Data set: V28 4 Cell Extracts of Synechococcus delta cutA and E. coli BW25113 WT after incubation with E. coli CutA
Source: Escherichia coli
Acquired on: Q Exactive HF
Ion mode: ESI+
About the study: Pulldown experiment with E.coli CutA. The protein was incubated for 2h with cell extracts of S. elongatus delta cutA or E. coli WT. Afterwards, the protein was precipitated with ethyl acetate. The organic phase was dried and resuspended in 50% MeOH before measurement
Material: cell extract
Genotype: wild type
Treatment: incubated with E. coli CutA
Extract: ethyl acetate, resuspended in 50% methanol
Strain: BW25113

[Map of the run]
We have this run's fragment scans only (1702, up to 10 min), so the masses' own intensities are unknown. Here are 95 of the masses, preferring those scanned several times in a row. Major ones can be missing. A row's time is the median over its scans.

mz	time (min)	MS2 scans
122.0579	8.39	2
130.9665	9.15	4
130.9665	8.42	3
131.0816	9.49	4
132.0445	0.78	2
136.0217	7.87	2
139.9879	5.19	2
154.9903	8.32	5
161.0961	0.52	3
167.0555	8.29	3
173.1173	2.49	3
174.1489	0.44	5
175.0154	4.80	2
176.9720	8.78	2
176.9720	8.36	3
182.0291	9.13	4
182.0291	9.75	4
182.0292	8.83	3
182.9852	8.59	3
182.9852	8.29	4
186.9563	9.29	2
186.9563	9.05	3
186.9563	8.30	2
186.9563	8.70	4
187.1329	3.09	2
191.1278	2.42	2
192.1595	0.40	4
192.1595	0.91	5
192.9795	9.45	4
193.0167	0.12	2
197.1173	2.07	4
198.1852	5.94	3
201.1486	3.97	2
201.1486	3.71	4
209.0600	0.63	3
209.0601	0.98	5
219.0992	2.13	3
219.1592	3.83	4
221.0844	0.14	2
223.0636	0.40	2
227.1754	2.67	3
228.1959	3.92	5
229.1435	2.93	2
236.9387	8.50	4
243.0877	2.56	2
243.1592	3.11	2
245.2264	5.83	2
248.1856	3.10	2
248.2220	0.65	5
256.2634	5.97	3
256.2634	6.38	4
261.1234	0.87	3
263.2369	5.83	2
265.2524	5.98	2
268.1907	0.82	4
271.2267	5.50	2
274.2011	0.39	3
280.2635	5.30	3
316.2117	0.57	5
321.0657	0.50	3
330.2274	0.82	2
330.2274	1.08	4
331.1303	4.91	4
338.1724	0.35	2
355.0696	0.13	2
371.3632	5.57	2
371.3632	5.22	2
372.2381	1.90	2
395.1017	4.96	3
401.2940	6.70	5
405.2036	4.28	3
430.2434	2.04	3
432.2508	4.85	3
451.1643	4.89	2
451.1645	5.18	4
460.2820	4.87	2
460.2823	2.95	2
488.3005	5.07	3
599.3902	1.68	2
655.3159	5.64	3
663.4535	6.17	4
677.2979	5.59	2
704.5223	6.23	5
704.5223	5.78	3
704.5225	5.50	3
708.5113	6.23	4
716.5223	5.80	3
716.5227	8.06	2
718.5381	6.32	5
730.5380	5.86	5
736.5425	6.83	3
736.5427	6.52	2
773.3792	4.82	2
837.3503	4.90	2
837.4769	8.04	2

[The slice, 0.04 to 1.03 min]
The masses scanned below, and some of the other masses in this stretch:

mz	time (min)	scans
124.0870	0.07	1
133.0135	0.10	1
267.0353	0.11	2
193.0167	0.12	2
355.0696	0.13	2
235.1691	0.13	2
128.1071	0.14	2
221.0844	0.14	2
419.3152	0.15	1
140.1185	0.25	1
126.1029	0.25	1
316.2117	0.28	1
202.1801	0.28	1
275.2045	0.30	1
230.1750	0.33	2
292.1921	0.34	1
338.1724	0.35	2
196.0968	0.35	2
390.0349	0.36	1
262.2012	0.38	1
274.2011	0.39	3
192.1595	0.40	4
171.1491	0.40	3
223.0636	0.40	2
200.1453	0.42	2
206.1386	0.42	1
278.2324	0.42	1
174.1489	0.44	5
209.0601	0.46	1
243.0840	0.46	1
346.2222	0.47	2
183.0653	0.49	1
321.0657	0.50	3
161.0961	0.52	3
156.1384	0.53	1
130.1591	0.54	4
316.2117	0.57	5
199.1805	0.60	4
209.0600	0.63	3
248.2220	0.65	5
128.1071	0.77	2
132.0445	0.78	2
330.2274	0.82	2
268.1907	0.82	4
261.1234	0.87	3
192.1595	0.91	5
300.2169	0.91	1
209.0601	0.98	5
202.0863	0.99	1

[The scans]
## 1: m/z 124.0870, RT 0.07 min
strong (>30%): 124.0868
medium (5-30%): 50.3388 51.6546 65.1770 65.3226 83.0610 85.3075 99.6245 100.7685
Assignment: Ion formula probably C6H10N3+. This scan alone may not settle the call.

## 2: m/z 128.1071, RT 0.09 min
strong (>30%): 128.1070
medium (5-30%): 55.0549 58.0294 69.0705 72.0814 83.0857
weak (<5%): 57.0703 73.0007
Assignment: Ion formula C7H14NO+; adduct and structure open. (p = 0.97).
Peak assignments:
128.1070 = C7H14NO+ precursor
83.0857 = C6H11+ loss of CH3NO
72.0814 = C4H10N+ loss of C3H4O
69.0705 = C5H9+ loss of C2H5NO
58.0294 = C2H4NO+ loss of C5H10
57.0703 = C4H9+ loss of C3H5NO
55.0549 = C4H7+ loss of C3H7NO

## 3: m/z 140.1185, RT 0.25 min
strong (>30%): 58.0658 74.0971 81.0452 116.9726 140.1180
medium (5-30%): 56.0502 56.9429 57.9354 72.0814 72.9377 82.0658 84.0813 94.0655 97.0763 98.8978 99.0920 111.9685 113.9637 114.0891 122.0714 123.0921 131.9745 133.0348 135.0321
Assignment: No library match. No confident formula. Precursor loses C3H9N to 81.0452. Fragments with one fitting formula: 123.0921 C7H11N2+, 99.0920 C5H11N2+, 97.0763 C5H9N2+, 94.0655 C6H8N+, 84.0813 C5H10N+, 82.0658 C5H8N+, 81.0452 C4H5N2+, 72.0814 C4H10N+.

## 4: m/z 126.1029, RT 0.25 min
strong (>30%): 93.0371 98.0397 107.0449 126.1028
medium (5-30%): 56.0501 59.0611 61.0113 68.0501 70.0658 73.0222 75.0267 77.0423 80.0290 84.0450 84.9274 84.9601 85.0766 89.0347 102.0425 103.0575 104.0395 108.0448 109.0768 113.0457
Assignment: Ion formula probably C6H12N3+. This scan alone may not settle the call. Much of the strong signal is not assigned to this ion.

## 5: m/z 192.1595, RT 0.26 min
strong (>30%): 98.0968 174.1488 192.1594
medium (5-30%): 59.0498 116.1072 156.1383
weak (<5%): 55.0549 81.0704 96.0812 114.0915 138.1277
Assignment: Triisopropanolamine, C9H21NO3, [M+H]+, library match (level 2). SMILES CC(O)CN(CC(C)O)CC(C)O.
Peak assignments:
192.1594 = C9H22NO3+ precursor
174.1488 = C9H20NO2+ loss of H2O
156.1383 = C9H18NO+ loss of 2 H2O
138.1277 = C9H16N+ loss of 3 H2O
116.1072 = C6H14NO+ loss of C3H8O2
114.0915 = C6H12NO+
98.0968 = C6H12N+
96.0812 = C6H10N+
81.0704 = C6H9+
59.0498 = C3H7O+

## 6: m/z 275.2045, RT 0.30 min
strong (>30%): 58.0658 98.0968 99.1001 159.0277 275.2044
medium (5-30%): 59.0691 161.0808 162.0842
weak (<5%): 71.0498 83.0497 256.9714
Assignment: Ion formula probably C14H28NO4+. What was isolated is the M+1 isotope of that ion.

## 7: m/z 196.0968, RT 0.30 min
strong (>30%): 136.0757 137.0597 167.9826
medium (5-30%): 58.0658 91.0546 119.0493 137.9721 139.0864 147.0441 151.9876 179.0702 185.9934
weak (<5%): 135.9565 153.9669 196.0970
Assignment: [M+H]+ of C10H13NO3; best candidate, uncertain: Tyrosine methyl ester, COC(=O)C(N)Cc1ccc(O)cc1. (p = 0.55).
Peak assignments:
196.0970 = C10H14NO3+ precursor
179.0702 = C10H11O3+ loss of NH3
147.0441 = C9H7O2+
137.0597 = C8H9O2+ loss of C2H5NO
136.0757 = C8H10NO+ loss of C2H4O2
119.0493 = C8H7O+ loss of C2H7NO2
91.0546 = C7H7+
58.0658 = C3H8N+
Candidates for C10H13NO3 [M+H]+, with the chance of each:
55% Tyrosine methyl ester, COC(=O)C(N)Cc1ccc(O)cc1
3% methyl 2-amino-3-(2-hydroxyphenyl)propanoate, COC(=O)C(N)Cc1ccccc1O
42% something else

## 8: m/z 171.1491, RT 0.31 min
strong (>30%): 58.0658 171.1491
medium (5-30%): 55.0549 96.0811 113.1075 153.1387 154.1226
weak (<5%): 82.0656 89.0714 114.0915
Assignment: C9H19N2O+; most likely C9H18N2O as [M+H]+. No structure assigned. (p = 0.98).
Peak assignments:
171.1491 = C9H19N2O+ precursor
154.1226 = C9H16NO+ loss of NH3
153.1387 = C9H17N2+ loss of H2O
114.0915 = C6H12NO+ loss of C3H7N
113.1075 = C6H13N2+ loss of C3H6O
96.0811 = C6H10N+ loss of C3H9NO
58.0658 = C3H8N+
55.0549 = C4H7+
Candidates for C9H18N2O [M+H]+, with the chance of each:
38% CC1(C)CC(=NO)CC(C)(C)N1
62% something else

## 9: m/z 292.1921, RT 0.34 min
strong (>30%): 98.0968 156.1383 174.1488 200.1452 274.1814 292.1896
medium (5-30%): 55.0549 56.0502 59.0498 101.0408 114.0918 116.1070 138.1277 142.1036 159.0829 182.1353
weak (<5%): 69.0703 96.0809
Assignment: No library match. No confident formula. Precursor loses H2O to 274.1814. Fragments with one fitting formula: 174.1488 C9H20NO2+, 156.1383 C9H18NO+, 138.1277 C9H16N+, 116.1070 C6H14NO+, 114.0918 C6H12NO+, 98.0968 C6H12N+.

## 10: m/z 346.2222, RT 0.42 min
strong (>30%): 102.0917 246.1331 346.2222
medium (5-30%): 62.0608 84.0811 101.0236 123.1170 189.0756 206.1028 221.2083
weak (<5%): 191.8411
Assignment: Ion formula probably C17H32NO6+. (p = 0.77).
Peak assignments:
346.2222 = C17H32NO6+ precursor
206.1028 = C8H16NO5+
189.0756 = C8H13O5+
123.1170 = C9H15+
102.0917 = C5H12NO+
101.0236 = C4H5O3+
84.0811 = C5H10N+
62.0608 = C2H8NO+

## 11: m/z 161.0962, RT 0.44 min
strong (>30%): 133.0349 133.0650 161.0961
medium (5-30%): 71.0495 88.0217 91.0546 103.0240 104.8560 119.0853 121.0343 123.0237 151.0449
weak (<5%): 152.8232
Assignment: Ion formula C11H13O+; adduct and structure open. (p = 0.99).
Peak assignments:
161.0961 = C11H13O+ precursor
133.0650 = C9H9O+ loss of C2H4
119.0853 = C9H11+ loss of C2H2O
91.0546 = C7H7+ loss of C4H6O
71.0495 = C4H7O+ loss of C7H6
Candidates, with the chance of each:
32% Ethyl 3-phenylpropionate, CCOC(=O)CCc1ccccc1 as [M+H-H2O]+
4% 3-(4-ethylphenyl)propanoic Acid, CCc1ccc(CCC(=O)O)cc1 as [M+H-H2O]+
4% 1-(4-ethylphenyl)prop-2-en-1-one, C=CC(=O)c1ccc(CC)cc1 as [M+H]+
60% something else

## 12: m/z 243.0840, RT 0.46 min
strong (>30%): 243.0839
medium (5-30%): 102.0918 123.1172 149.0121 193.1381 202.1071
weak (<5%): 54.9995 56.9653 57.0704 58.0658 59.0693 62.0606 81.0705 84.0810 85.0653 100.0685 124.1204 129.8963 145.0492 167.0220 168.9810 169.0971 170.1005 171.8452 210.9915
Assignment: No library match. No confident formula. Fragments with one fitting formula: 169.0971 C8H13N2O2+, 85.0653 C5H9O+, 84.0810 C5H10N+, 81.0705 C6H9+, 62.0606 C2H8NO+, 57.0704 C4H9+.

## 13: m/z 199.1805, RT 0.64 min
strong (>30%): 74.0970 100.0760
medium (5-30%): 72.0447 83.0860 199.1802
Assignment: C11H23N2O+; most likely C11H22N2O as [M+H]+. No structure assigned. (p = 0.96). Class: Organic carbonic acids and derivatives.
Peak assignments:
199.1802 = C11H23N2O+ precursor
100.0760 = C5H10NO+ loss of C6H13N
83.0860 = C6H11+
74.0970 = C4H12N+
72.0447 = C3H6NO+
Candidates for C11H22N2O [M+H]+, with the chance of each:
20% 3-cyclohexyl-1,1-diethylurea, CCN(CC)C(=O)NC1CCCCC1
80% something else

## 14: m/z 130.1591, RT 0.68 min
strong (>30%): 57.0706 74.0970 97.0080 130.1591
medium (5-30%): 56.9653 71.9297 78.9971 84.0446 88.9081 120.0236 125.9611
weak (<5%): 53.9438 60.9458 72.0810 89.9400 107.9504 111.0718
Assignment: Ion formula probably C8H20N+. (p = 0.68).
Peak assignments:
130.1591 = C8H20N+ precursor
74.0970 = C4H12N+ loss of C4H8
72.0810 = C4H10N+ loss of C4H10
57.0706 = C4H9+ loss of C4H11N

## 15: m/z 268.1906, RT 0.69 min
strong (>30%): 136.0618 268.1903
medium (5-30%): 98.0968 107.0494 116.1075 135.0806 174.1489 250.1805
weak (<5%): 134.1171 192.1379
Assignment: C15H26NO3+; most likely C15H25NO3 as [M+H]+. No structure assigned. (p = 0.95). Class: Phenol ethers.
Peak assignments:
268.1903 = C15H26NO3+ precursor
250.1805 = C15H24NO2+ loss of H2O
174.1489 = C9H20NO2+ loss of C6H6O
135.0806 = C9H11O+
116.1075 = C6H14NO+
107.0494 = C7H7O+
98.0968 = C6H12N+
Candidates for C15H25NO3 [M+H]+, with the chance of each:
23% CC(O)CN(CC(C)O)C(C)COc1ccccc1 (in silico)
77% something else

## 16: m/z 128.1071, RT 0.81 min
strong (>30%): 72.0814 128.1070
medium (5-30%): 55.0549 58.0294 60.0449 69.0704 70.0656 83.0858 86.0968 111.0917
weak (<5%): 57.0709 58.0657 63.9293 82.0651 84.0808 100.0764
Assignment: Ion formula C7H14NO+; adduct and structure open. (p = 0.97).
Peak assignments:
128.1070 = C7H14NO+ precursor
100.0764 = C5H10NO+ loss of C2H4
86.0968 = C5H12N+ loss of C2H2O
84.0808 = C5H10N+ loss of C2H4O
83.0858 = C6H11+ loss of CH3NO
82.0651 = C5H8N+ loss of C2H6O
72.0814 = C4H10N+ loss of C3H4O
70.0656 = C4H8N+ loss of C3H6O
69.0704 = C5H9+ loss of C2H5NO
60.0449 = C2H6NO+ loss of C5H8
58.0657 = C3H8N+ loss of C4H6O
58.0294 = C2H4NO+ loss of C5H10
57.0709 = C4H9+ loss of C3H5NO
55.0549 = C4H7+ loss of C3H7NO

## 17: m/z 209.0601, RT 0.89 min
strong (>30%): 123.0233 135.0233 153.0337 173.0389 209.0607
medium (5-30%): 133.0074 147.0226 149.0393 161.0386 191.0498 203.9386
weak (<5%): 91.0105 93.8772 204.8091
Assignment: Formula only (level 4): ion C14H9O2+; adduct uncertain.

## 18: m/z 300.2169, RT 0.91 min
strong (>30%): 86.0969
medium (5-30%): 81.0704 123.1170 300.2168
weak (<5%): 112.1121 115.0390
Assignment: C16H30NO4+; most likely C16H29NO4 as [M+H]+. No structure assigned. (p = 0.81).
Peak assignments:
300.2168 = C16H30NO4+ precursor
123.1170 = C9H15+
115.0390 = C5H7O3+
112.1121 = C7H14N+
86.0969 = C5H12N+
81.0704 = C6H9+
Candidates for C16H29NO4 [M+H]+, with the chance of each:
31% CCN1C(C)(C)CC(OC(=O)CCC(=O)OC)CC1(C)C
10% CCN1C(C)(C)CC(OC(=O)CCCC(=O)O)CC1(C)C (in silico)
59% something else

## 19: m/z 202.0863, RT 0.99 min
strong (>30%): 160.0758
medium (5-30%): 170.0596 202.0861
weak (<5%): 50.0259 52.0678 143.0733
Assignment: Ion formula C12H12NO2+; adduct and structure open. (p = 1.00).
Peak assignments:
202.0861 = C12H12NO2+ precursor
170.0596 = C11H8NO+ loss of CH4O
160.0758 = C10H10NO+ loss of C2H2O

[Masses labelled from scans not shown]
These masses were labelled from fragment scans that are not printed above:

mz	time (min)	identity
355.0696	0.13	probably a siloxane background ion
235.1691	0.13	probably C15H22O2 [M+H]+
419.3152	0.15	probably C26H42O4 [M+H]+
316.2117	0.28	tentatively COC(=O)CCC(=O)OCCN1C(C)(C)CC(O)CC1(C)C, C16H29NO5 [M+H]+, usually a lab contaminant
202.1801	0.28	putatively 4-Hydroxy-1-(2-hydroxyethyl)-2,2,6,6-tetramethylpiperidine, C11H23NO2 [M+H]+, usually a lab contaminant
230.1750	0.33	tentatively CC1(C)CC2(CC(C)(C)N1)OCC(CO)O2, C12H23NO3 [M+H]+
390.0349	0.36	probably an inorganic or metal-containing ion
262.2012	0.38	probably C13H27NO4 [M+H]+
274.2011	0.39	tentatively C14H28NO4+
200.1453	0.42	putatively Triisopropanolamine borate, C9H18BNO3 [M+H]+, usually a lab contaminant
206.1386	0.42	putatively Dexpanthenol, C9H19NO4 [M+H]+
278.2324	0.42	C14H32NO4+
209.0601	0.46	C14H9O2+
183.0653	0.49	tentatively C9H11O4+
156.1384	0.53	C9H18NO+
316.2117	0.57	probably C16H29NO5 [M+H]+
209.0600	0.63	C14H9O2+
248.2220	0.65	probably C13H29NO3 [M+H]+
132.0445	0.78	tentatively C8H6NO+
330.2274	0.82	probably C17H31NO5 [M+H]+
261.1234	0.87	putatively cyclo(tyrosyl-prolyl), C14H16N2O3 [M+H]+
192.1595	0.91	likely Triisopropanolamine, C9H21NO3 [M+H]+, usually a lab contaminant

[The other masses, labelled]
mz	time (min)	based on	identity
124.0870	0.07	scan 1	tentatively C6H10N3+
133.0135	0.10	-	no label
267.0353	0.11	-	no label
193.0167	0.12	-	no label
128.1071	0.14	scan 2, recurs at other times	C7H14NO+ (perhaps background, or a peak's tail)
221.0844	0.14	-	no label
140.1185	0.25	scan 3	no label
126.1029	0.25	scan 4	tentatively C6H12N3+ (the spectrum may be mixed)
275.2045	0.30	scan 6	perhaps an isotope peak of C14H28NO4+
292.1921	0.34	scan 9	no label
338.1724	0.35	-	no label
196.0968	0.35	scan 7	tentatively Tyrosine methyl ester, C10H13NO3 [M+H]+
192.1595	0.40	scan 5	putatively Triisopropanolamine, C9H21NO3 [M+H]+, usually a lab contaminant
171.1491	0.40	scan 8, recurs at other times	probably C9H18N2O [M+H]+ (perhaps background, or a peak's tail)
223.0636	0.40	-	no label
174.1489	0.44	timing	probably [M+H-H2O]+ of the molecule that gives 192.1595 (putatively Triisopropanolamine), usually a lab contaminant
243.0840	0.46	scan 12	no label
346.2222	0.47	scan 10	tentatively C17H32NO6+
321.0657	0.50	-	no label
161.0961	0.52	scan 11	C11H13O+
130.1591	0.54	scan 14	tentatively C8H20N+
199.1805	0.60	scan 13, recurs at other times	probably C11H22N2O [M+H]+ (perhaps background, or a peak's tail)
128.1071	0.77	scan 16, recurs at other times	C7H14NO+ (perhaps background, or a peak's tail)
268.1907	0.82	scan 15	probably C15H25NO3 [M+H]+
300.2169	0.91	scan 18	probably C16H29NO4 [M+H]+
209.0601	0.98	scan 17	C14H9O2+
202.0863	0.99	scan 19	C12H12NO2+

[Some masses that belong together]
- At 0.40 min, 2 masses probably come from one molecule, putatively Triisopropanolamine (C9H21NO3), usually a lab contaminant: 192.1595 [M+H]+ and 174.1489 [M+H-H2O]+.